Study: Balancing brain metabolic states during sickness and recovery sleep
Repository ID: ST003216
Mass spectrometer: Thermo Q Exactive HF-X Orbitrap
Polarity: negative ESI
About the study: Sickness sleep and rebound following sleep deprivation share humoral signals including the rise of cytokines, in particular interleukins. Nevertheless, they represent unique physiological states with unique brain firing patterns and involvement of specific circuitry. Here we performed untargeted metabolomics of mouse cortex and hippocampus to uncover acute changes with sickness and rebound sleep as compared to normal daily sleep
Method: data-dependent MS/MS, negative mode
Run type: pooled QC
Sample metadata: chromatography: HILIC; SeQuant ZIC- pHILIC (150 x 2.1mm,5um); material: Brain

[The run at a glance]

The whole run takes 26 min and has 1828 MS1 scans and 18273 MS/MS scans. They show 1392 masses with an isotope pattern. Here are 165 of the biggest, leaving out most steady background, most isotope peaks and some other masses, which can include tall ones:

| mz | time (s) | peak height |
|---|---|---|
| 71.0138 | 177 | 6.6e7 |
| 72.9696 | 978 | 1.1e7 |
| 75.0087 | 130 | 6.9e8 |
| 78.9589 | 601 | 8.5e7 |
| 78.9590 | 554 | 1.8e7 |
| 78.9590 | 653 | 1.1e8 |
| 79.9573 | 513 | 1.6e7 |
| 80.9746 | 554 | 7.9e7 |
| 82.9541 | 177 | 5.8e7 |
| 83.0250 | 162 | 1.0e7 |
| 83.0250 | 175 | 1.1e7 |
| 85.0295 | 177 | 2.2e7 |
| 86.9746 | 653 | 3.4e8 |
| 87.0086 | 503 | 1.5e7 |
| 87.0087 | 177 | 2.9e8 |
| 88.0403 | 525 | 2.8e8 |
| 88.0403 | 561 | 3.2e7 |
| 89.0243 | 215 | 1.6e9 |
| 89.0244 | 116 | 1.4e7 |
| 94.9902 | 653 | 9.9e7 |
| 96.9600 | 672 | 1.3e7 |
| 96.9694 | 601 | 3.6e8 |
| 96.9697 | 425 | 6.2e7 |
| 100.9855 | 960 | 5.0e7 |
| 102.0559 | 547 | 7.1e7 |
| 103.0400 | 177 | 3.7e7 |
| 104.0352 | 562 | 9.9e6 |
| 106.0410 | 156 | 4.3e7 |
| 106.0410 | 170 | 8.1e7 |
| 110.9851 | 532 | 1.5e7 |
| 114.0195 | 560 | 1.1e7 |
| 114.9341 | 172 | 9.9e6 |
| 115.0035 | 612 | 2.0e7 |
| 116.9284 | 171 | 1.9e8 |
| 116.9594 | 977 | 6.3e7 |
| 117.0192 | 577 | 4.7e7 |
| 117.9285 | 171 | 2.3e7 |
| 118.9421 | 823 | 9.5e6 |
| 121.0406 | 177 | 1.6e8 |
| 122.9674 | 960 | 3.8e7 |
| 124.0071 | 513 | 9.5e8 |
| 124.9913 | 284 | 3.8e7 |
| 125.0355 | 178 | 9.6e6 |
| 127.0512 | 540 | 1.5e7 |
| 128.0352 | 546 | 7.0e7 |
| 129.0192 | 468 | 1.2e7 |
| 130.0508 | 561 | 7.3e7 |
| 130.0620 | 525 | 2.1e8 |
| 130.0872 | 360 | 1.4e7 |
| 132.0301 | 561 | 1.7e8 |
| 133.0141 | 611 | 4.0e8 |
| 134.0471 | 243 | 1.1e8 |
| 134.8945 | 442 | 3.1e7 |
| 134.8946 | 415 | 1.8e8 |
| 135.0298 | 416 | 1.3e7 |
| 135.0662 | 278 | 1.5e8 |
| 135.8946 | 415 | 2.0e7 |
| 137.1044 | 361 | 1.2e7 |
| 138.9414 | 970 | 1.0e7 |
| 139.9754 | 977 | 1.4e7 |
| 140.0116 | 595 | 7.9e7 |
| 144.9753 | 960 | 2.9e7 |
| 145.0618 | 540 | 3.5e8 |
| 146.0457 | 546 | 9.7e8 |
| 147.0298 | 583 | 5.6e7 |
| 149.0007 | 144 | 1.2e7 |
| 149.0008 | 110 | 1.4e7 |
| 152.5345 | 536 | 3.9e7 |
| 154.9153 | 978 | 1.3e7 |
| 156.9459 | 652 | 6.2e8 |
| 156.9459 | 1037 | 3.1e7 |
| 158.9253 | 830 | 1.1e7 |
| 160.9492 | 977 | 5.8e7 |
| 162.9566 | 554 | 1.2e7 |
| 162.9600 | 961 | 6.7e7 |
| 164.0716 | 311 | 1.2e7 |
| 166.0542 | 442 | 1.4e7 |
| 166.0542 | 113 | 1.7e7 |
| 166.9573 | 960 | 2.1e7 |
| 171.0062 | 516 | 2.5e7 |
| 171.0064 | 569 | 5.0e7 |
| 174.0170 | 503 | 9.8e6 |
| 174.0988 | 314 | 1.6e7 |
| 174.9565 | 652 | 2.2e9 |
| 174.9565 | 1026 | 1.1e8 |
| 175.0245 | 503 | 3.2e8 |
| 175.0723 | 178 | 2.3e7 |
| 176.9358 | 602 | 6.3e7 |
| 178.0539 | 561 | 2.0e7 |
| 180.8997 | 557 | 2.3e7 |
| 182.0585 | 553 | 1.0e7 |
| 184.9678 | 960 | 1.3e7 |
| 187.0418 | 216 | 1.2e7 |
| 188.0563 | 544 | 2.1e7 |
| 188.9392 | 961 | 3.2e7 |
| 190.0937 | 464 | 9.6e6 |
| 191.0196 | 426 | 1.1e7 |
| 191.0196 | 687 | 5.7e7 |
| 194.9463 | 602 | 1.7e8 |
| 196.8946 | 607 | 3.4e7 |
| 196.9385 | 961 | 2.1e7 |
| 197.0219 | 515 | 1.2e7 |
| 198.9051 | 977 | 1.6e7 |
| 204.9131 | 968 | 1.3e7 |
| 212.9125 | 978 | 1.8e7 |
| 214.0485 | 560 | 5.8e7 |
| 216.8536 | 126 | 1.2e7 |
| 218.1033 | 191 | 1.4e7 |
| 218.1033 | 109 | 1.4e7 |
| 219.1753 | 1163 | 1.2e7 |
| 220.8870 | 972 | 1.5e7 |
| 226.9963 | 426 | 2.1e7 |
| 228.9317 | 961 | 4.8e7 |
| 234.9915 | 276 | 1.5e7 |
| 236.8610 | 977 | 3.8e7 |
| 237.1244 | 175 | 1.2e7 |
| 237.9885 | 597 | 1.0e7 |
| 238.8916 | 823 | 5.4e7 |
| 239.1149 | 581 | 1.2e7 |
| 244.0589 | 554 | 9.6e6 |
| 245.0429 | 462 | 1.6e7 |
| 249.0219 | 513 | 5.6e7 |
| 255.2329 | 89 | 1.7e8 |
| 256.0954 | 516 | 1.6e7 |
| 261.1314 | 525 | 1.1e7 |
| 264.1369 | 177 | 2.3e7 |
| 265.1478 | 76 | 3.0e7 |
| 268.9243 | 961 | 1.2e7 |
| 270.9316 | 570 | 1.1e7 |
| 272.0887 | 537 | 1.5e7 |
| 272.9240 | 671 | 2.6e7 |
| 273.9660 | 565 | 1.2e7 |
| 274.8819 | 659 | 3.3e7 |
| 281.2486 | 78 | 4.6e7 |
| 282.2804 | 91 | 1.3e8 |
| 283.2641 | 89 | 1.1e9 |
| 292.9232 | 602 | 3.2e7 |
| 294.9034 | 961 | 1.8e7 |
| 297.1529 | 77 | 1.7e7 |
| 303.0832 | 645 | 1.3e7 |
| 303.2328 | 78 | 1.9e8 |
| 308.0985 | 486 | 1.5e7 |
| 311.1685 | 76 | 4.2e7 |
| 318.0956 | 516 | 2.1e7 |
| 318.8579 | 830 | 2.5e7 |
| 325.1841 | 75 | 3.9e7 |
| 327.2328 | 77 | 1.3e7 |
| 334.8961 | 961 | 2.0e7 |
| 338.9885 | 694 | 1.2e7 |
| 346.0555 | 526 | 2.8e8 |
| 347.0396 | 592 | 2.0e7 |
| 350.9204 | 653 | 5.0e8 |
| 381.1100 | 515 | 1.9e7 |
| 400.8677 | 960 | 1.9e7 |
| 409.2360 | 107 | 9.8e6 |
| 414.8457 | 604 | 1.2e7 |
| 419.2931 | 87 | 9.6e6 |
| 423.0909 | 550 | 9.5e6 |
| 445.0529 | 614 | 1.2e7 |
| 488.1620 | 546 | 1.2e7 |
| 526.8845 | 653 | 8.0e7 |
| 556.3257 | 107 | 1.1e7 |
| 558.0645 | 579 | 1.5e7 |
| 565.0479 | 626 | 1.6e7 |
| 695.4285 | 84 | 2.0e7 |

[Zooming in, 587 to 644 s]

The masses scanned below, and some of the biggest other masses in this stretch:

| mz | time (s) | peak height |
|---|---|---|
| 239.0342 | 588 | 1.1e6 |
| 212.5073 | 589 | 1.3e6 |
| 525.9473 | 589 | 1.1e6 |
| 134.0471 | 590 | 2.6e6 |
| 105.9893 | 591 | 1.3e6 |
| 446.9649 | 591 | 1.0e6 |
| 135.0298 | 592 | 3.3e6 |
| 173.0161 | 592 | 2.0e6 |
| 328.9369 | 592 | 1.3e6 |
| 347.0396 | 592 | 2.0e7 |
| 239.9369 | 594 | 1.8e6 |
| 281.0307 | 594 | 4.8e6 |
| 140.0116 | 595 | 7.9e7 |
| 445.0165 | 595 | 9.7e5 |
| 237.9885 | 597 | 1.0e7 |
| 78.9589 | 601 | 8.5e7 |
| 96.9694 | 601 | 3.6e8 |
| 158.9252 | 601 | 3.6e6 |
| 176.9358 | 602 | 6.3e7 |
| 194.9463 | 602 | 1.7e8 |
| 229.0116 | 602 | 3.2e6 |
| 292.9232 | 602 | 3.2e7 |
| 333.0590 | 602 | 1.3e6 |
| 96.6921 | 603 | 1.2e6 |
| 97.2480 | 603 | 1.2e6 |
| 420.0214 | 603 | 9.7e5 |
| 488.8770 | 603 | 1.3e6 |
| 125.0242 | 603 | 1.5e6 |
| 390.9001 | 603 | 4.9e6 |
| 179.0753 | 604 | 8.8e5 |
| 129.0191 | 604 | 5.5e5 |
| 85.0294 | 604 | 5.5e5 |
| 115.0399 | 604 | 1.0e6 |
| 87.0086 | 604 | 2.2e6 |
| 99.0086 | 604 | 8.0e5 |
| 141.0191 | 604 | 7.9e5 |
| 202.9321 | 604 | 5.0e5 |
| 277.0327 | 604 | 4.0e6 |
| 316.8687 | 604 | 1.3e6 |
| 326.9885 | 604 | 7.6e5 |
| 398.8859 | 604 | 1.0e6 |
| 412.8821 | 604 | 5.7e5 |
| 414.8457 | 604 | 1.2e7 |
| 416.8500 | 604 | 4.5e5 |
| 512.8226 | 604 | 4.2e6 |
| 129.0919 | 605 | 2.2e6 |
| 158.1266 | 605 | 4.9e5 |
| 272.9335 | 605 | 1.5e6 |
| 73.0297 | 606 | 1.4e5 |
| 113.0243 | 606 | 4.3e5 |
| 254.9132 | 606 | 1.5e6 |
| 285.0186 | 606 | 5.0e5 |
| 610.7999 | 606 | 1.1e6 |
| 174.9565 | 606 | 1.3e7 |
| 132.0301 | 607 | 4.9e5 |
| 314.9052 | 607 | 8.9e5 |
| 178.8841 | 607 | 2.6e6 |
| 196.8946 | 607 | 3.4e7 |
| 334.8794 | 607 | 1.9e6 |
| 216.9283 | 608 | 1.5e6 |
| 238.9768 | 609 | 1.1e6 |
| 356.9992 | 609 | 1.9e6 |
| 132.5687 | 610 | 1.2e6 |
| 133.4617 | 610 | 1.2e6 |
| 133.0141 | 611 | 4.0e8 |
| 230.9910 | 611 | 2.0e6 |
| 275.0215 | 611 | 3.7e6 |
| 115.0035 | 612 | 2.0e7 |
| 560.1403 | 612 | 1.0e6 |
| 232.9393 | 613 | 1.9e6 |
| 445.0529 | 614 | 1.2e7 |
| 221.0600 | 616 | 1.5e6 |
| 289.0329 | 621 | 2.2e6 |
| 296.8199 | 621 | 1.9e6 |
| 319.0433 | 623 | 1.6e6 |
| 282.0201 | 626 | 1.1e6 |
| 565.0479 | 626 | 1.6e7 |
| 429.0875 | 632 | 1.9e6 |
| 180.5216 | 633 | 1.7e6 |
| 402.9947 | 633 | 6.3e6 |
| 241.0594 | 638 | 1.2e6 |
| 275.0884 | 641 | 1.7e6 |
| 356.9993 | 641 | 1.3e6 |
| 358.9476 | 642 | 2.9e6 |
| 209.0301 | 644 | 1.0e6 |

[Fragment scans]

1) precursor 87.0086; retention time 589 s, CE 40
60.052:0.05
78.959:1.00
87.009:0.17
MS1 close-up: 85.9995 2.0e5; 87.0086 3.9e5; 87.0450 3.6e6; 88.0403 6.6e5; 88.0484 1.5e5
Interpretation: Ion formula C3H3O3-; adduct and structure open. A better scan would help confirm this. The spectrum may be mixed.

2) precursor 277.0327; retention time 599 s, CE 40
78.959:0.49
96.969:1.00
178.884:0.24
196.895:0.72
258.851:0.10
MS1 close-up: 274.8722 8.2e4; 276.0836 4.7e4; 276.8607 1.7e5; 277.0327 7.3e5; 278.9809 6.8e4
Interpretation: Ion formula C6H14O10P-; adduct and structure open. (p = 0.96).
Peak assignments:
  m/z 78.959 O3P-
  m/z 96.969 H2O4P-

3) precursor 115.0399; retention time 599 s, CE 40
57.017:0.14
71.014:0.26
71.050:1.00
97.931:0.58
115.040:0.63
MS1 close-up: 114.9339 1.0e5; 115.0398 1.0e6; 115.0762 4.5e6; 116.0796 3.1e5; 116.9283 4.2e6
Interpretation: Likely formula C5H8O3 ([M-H]-, ion C5H7O3-). (p = 0.98).
Chance of each structure for C5H8O3 [M-H]-:
  Levulinic acid, CC(=O)CCC(=O)O: 21%
  3-Oxopentanoic acid, CCC(=O)CC(=O)O: 6%
  5-oxopentanoate, O=CCCCC(=O)O: 5%
  none of these: 68%
Peak assignments:
  m/z 71.014 C3H3O2- (loss of C2H4O)
  m/z 71.050 C4H7O- (loss of CO2)
  m/z 115.040 precursor

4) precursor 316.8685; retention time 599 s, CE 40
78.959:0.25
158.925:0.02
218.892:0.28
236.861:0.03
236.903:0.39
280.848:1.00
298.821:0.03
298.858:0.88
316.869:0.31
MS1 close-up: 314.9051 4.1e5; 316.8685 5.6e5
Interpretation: Reads as inorganic or metal-containing ion. (p = 0.80)

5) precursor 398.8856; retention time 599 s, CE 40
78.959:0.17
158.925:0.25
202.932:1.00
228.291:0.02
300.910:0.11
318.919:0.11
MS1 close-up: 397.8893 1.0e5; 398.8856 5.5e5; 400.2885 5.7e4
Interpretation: Reads as inorganic or metal-containing ion. (p = 0.80)

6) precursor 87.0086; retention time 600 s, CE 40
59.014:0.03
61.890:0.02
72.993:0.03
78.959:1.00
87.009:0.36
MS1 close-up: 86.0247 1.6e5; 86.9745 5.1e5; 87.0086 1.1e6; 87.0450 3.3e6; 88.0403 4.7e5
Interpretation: Likely formula C3H4O3 ([M-H]-, ion C3H3O3-). The spectrum may be mixed.

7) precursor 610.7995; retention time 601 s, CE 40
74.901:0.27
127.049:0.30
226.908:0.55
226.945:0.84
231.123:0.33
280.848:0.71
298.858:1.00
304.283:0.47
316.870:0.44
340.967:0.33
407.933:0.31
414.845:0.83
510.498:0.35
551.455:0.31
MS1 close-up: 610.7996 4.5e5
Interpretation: Reads as inorganic or metal-containing ion. (p = 0.65)

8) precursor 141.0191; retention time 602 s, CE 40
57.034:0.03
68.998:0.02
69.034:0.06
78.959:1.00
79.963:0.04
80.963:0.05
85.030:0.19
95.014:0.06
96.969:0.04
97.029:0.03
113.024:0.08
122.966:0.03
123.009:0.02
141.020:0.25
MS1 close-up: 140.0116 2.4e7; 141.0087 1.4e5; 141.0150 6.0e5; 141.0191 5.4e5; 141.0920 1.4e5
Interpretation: Ion formula C6H5O4-; adduct and structure open. Much of the strong signal is not assigned to this ion. The spectrum may be mixed.

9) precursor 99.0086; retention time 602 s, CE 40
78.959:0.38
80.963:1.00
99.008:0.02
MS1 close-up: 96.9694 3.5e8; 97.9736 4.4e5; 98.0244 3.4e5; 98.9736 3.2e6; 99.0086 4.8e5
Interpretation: Ion formula probably C4H3O3-. Another ion of the same compound would help confirm this. Much of the strong signal is not assigned to this ion. The spectrum may be mixed.

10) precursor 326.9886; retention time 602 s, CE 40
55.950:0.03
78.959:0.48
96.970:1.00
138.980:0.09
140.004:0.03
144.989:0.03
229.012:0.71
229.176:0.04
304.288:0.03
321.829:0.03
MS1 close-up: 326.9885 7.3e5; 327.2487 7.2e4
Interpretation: Ion formula C5H13O12P2-; adduct and structure open. (p = 0.99).
Peak assignments:
  m/z 78.959 O3P-
  m/z 96.970 H2O4P-
  m/z 138.980 C2H4O5P-
  m/z 229.012 C5H10O8P- (loss of H3PO4)

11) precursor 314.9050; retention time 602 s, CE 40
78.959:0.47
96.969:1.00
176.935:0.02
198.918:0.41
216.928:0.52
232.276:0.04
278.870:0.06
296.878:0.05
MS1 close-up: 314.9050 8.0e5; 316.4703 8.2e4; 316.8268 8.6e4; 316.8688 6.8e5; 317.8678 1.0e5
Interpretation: Reads as inorganic or metal-containing ion. (p = 0.80)

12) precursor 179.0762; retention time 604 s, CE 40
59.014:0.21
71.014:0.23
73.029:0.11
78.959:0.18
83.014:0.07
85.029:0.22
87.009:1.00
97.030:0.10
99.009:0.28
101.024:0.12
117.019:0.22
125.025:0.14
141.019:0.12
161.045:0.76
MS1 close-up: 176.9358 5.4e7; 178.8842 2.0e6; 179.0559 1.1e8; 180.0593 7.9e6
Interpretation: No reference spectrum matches. No confident formula. The spectrum may be mixed.

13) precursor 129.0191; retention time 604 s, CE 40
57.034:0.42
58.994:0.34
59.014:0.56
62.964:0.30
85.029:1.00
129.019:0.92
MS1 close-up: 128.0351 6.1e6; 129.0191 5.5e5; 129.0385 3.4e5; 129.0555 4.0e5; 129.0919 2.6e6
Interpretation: Ion formula C5H5O4-; adduct and structure open. (p = 1.00).
Peak assignments:
  m/z 57.034 C3H5O- (loss of C2O3)
  m/z 59.014 C2H3O2- (loss of C3H2O2)
  m/z 85.029 C4H5O2- (loss of CO2)
  m/z 129.019 precursor

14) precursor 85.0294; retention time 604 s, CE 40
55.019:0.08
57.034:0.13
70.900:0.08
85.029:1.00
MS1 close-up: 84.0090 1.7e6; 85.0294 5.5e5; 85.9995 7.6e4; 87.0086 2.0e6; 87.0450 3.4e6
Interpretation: Likely formula C4H6O2 ([M-H]-, ion C4H5O2-). (p = 0.95).
Chance of each structure for C4H6O2 [M-H]-:
  Methacrylic acid, C=C(C)C(=O)O: 32%
  Crotonic acid, CC=CC(=O)O: 14%
  none of these: 54%
Peak assignments:
  m/z 55.019 C3H3O- (loss of CH2O)
  m/z 57.034 C3H5O- (loss of CO)
  m/z 85.029 precursor

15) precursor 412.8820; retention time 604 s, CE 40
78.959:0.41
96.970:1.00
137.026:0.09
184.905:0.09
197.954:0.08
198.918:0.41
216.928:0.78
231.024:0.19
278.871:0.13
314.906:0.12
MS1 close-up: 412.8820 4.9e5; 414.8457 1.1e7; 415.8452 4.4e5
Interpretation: Reads as inorganic or metal-containing ion. (p = 0.80)

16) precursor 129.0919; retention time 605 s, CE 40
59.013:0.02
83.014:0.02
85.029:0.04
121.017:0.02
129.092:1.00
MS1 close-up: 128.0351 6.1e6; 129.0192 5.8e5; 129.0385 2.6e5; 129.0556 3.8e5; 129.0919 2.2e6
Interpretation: Likely formula C7H14O2 ([M-H]-, ion C7H13O2-). (p = 0.91).
Peak assignments:
  m/z 59.013 C2H3O2- (loss of C5H10)
  m/z 85.029 C4H5O2- (loss of C3H8)
  m/z 129.092 precursor

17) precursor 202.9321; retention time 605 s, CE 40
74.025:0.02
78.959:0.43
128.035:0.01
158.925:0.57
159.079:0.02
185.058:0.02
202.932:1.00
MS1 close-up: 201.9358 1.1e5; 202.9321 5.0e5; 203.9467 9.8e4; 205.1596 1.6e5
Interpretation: Reads as inorganic or metal-containing ion. (p = 0.65)

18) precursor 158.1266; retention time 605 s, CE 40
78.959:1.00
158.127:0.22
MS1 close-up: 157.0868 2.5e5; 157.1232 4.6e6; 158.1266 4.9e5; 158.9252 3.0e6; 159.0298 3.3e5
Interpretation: Ion formula probably C9H17O2-. What was isolated is the M+1 isotope of that ion.

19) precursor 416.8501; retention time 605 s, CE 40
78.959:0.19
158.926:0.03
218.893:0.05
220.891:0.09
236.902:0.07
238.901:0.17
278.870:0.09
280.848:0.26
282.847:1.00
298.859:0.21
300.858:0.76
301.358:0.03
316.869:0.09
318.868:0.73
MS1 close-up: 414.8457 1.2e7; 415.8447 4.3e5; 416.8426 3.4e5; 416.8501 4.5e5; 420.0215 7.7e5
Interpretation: Reads as inorganic or metal-containing ion. (p = 0.65)

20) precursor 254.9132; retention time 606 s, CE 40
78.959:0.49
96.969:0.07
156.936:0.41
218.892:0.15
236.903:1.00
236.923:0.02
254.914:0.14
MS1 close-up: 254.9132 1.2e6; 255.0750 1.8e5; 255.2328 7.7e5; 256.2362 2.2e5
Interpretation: Reads as inorganic or metal-containing ion. (p = 0.80)

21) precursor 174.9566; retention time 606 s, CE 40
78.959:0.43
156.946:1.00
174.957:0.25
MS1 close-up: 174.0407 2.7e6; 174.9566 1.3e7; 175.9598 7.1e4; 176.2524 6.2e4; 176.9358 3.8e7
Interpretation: Likely Medronic acid, O=P(O)(O)CP(=O)(O)O (CH6O6P2, [M-H]-). (p = 0.81).
Chance of each structure for CH6O6P2 [M-H]-:
  Medronic acid, O=P(O)(O)CP(=O)(O)O: 81%
  none of these: 19%
Peak assignments:
  m/z 78.959 O3P- metaphosphate
  m/z 156.946 CH3O5P2- (loss of H2O)
  m/z 174.957 precursor

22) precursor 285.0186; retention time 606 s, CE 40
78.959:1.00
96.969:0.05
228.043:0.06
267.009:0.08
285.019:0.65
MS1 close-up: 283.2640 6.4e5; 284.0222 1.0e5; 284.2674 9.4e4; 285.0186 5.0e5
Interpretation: Reads as inorganic or metal-containing ion. (p = 0.80)

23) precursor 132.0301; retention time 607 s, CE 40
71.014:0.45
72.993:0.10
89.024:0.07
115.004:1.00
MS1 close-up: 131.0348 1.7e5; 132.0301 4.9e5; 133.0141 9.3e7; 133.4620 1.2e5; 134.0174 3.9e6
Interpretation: Ion formula C4H6NO4-; adduct and structure open. (p = 1.00).
Peak assignments:
  m/z 71.014 C3H3O2- (loss of CH3NO2)
  m/z 72.993 C2HO3- (loss of C2H5NO)
  m/z 89.024 C3H5O3- (loss of HNCO)
  m/z 115.004 C4H3O4- (loss of NH3)

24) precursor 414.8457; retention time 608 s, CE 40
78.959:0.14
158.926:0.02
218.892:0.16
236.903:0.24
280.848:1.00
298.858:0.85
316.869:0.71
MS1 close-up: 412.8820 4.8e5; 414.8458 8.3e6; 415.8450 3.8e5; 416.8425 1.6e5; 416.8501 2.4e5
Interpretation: Reads as inorganic or metal-containing ion. (p = 0.80)

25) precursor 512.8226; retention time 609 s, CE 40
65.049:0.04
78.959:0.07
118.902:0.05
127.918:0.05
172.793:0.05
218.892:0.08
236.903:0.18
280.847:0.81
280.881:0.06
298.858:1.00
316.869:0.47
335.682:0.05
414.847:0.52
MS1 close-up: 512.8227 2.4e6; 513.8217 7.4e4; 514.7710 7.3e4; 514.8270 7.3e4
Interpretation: Reads as inorganic or metal-containing ion. (p = 0.80)

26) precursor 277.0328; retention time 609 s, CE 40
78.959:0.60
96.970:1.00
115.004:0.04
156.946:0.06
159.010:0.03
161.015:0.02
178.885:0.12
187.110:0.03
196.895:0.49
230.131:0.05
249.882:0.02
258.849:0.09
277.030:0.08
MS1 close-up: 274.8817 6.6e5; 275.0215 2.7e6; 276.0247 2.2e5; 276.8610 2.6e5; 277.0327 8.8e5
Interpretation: Likely formula C6H15O10P ([M-H]-, ion C6H14O10P-). (p = 0.90). Class: Organic phosphoric acids and derivatives.
Chance of each structure:
  O=P(O)(O)OC(O)C(O)C(O)C(O)C(O)CO as [M-H]-: 14%
  Xylitol 5-phosphate, O=P(O)(O)OCC(O)C(O)C(O)CO as [M+HCOO]-: 6%
  none of these: 80%
Peak assignments:
  m/z 78.959 O3P-
  m/z 96.970 H2O4P-
  m/z 115.004 C4H3O4-
  m/z 277.030 precursor

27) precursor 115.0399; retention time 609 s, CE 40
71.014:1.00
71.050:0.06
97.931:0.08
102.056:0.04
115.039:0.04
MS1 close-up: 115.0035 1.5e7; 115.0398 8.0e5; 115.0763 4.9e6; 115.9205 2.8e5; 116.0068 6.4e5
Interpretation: Likely formula C5H8O3 ([M-H]-, ion C5H7O3-). (p = 0.98).
Chance of each structure for C5H8O3 [M-H]-:
  Hydroxyethyl acrylate, C=CC(=O)OCCO: 27%
  3-hydroxycyclobutane-1-carboxylic acid, O=C(O)C1CC(O)C1: 10%
  3-ethenoxypropanoic acid, C=COCCC(=O)O: 8%
  allyl lactate, C=COC(=O)C(C)O: 6%
  4-methyloxetane-2-carboxylic acid, CC1CC(C(=O)O)O1: 5%
  none of these: 44%
Peak assignments:
  m/z 71.014 C3H3O2- (loss of C2H4O)
  m/z 71.050 C4H7O- (loss of CO2)
  m/z 115.039 precursor

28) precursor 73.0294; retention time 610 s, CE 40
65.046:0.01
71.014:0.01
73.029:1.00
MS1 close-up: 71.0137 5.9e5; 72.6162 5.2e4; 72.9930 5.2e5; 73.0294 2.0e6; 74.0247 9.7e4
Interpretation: Ion formula C3H5O2-; adduct and structure open. May be an in-source fragment.

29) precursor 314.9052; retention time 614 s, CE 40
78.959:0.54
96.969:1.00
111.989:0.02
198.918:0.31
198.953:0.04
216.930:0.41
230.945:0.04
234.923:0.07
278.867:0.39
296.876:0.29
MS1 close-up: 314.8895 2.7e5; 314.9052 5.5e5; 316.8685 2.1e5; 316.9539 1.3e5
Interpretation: Reads as inorganic or metal-containing ion. (p = 0.80)

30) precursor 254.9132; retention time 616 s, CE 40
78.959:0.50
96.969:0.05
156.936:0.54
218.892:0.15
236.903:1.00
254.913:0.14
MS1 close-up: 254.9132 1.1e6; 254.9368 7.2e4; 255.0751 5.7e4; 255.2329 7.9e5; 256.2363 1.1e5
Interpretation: Reads as inorganic or metal-containing ion. (p = 0.80)

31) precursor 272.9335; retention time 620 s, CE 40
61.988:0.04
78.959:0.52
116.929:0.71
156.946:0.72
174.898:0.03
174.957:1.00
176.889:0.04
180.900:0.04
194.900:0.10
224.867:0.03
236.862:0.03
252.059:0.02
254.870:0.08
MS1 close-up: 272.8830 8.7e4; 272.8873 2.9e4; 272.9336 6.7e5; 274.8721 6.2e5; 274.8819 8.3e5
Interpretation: Reads as inorganic or metal-containing ion. (p = 0.80)

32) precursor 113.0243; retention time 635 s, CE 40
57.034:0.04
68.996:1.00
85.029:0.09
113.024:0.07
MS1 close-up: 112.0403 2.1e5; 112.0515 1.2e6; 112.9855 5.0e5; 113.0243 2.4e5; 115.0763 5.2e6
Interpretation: Likely formula C5H6O3 ([M-H]-, ion C5H5O3-). Much of the strong signal is not assigned to this ion. The spectrum may be mixed.

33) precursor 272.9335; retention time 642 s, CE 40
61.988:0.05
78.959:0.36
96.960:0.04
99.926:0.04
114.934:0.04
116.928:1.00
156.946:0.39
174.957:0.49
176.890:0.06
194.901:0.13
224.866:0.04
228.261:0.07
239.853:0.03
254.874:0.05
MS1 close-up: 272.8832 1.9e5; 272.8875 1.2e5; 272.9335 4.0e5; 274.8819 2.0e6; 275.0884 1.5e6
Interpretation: Reads as inorganic or metal-containing ion. (p = 0.80)

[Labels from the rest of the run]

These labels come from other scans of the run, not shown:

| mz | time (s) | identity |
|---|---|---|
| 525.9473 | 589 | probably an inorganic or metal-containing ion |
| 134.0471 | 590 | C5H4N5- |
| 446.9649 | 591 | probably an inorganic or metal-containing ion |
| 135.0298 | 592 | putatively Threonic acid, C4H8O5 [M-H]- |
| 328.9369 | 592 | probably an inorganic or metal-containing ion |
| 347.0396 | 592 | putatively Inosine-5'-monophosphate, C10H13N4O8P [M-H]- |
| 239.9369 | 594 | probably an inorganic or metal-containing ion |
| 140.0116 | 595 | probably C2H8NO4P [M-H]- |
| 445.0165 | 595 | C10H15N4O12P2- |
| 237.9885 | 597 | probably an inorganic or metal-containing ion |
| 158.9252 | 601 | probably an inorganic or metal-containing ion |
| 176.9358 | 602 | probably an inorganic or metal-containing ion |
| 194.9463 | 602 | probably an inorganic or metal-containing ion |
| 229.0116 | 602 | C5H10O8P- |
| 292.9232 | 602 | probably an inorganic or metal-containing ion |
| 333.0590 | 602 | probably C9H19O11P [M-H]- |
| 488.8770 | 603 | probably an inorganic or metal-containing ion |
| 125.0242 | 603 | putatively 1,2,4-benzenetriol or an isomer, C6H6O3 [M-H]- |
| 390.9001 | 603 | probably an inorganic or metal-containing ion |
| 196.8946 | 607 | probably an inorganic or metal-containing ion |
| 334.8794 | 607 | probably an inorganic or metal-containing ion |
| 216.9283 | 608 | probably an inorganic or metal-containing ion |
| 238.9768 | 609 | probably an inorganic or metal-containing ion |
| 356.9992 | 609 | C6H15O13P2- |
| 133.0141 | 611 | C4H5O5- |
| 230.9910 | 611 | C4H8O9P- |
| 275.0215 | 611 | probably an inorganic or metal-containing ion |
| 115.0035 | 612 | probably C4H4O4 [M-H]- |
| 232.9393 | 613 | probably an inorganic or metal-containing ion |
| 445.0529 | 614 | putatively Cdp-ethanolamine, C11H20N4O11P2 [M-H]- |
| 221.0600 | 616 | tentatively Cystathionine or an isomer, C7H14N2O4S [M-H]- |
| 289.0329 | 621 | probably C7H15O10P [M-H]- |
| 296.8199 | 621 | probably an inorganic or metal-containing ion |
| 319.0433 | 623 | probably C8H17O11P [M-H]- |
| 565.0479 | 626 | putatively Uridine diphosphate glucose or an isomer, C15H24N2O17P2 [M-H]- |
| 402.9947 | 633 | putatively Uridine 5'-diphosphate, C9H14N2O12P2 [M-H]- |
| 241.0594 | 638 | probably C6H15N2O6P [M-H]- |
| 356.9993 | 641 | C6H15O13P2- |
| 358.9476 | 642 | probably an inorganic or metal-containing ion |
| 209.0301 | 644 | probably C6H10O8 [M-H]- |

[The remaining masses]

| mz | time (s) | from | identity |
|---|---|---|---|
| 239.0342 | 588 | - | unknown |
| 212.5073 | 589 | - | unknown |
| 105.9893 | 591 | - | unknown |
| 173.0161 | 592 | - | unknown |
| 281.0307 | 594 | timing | probably [2M-H]- of the molecule that gives 140.0116 (C2H8NO4P) |
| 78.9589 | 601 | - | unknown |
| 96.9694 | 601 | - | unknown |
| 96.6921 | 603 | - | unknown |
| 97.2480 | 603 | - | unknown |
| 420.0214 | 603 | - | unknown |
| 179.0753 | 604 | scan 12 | unknown |
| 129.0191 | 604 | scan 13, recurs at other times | C5H5O4- (perhaps background, or a peak's tail) |
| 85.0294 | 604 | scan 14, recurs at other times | probably C4H6O2 [M-H]- (perhaps background, or a peak's tail) |
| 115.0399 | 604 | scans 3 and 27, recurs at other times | probably C5H8O3 [M-H]- (perhaps background, or a peak's tail) |
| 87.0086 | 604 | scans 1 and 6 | probably C3H4O3 [M-H]- (the spectrum may be mixed) |
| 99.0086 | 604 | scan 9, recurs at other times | tentatively C4H3O3- (the spectrum may be mixed) (perhaps background, or a peak's tail) |
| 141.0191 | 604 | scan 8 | probably C6H5O4- (the spectrum may be mixed) |
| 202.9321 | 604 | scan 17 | probably an inorganic or metal-containing ion |
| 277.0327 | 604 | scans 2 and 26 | probably C6H15O10P [M-H]- |
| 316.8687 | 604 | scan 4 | probably an inorganic or metal-containing ion |
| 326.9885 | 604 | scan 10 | C5H13O12P2- |
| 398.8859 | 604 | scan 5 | probably an inorganic or metal-containing ion |
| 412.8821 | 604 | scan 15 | probably an inorganic or metal-containing ion |
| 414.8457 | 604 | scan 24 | probably an inorganic or metal-containing ion |
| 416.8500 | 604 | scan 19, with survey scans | probably an isotope peak of 414.8457 |
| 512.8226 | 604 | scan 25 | probably an inorganic or metal-containing ion |
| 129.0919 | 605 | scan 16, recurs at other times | probably C7H14O2 [M-H]- (perhaps background, or a peak's tail) |
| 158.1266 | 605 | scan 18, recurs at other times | perhaps an isotope peak of C9H17O2- (perhaps background, or a peak's tail) |
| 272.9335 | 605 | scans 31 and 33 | probably an inorganic or metal-containing ion |
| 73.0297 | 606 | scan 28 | probably C3H5O2- |
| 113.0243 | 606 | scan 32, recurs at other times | probably C5H6O3 [M-H]- (the spectrum may be mixed) (perhaps background, or a peak's tail) |
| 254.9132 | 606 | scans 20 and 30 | probably an inorganic or metal-containing ion |
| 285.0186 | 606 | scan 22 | probably an inorganic or metal-containing ion |
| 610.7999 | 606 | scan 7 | probably an inorganic or metal-containing ion |
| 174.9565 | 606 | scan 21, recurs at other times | likely Medronic acid, CH6O6P2 [M-H]- (perhaps background, or a peak's tail) |
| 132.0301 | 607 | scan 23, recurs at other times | C4H6NO4- (perhaps background, or a peak's tail) |
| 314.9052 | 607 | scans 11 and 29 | probably an inorganic or metal-containing ion |
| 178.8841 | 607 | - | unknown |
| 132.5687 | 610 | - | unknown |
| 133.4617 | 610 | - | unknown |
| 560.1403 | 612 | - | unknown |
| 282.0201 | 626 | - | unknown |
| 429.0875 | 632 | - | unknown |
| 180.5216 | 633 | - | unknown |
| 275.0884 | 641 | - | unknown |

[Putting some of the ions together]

- At 595 s, 2 masses probably come from one molecule, C2H8NO4P: 140.0116 [M-H]- and 281.0307 [2M-H]-.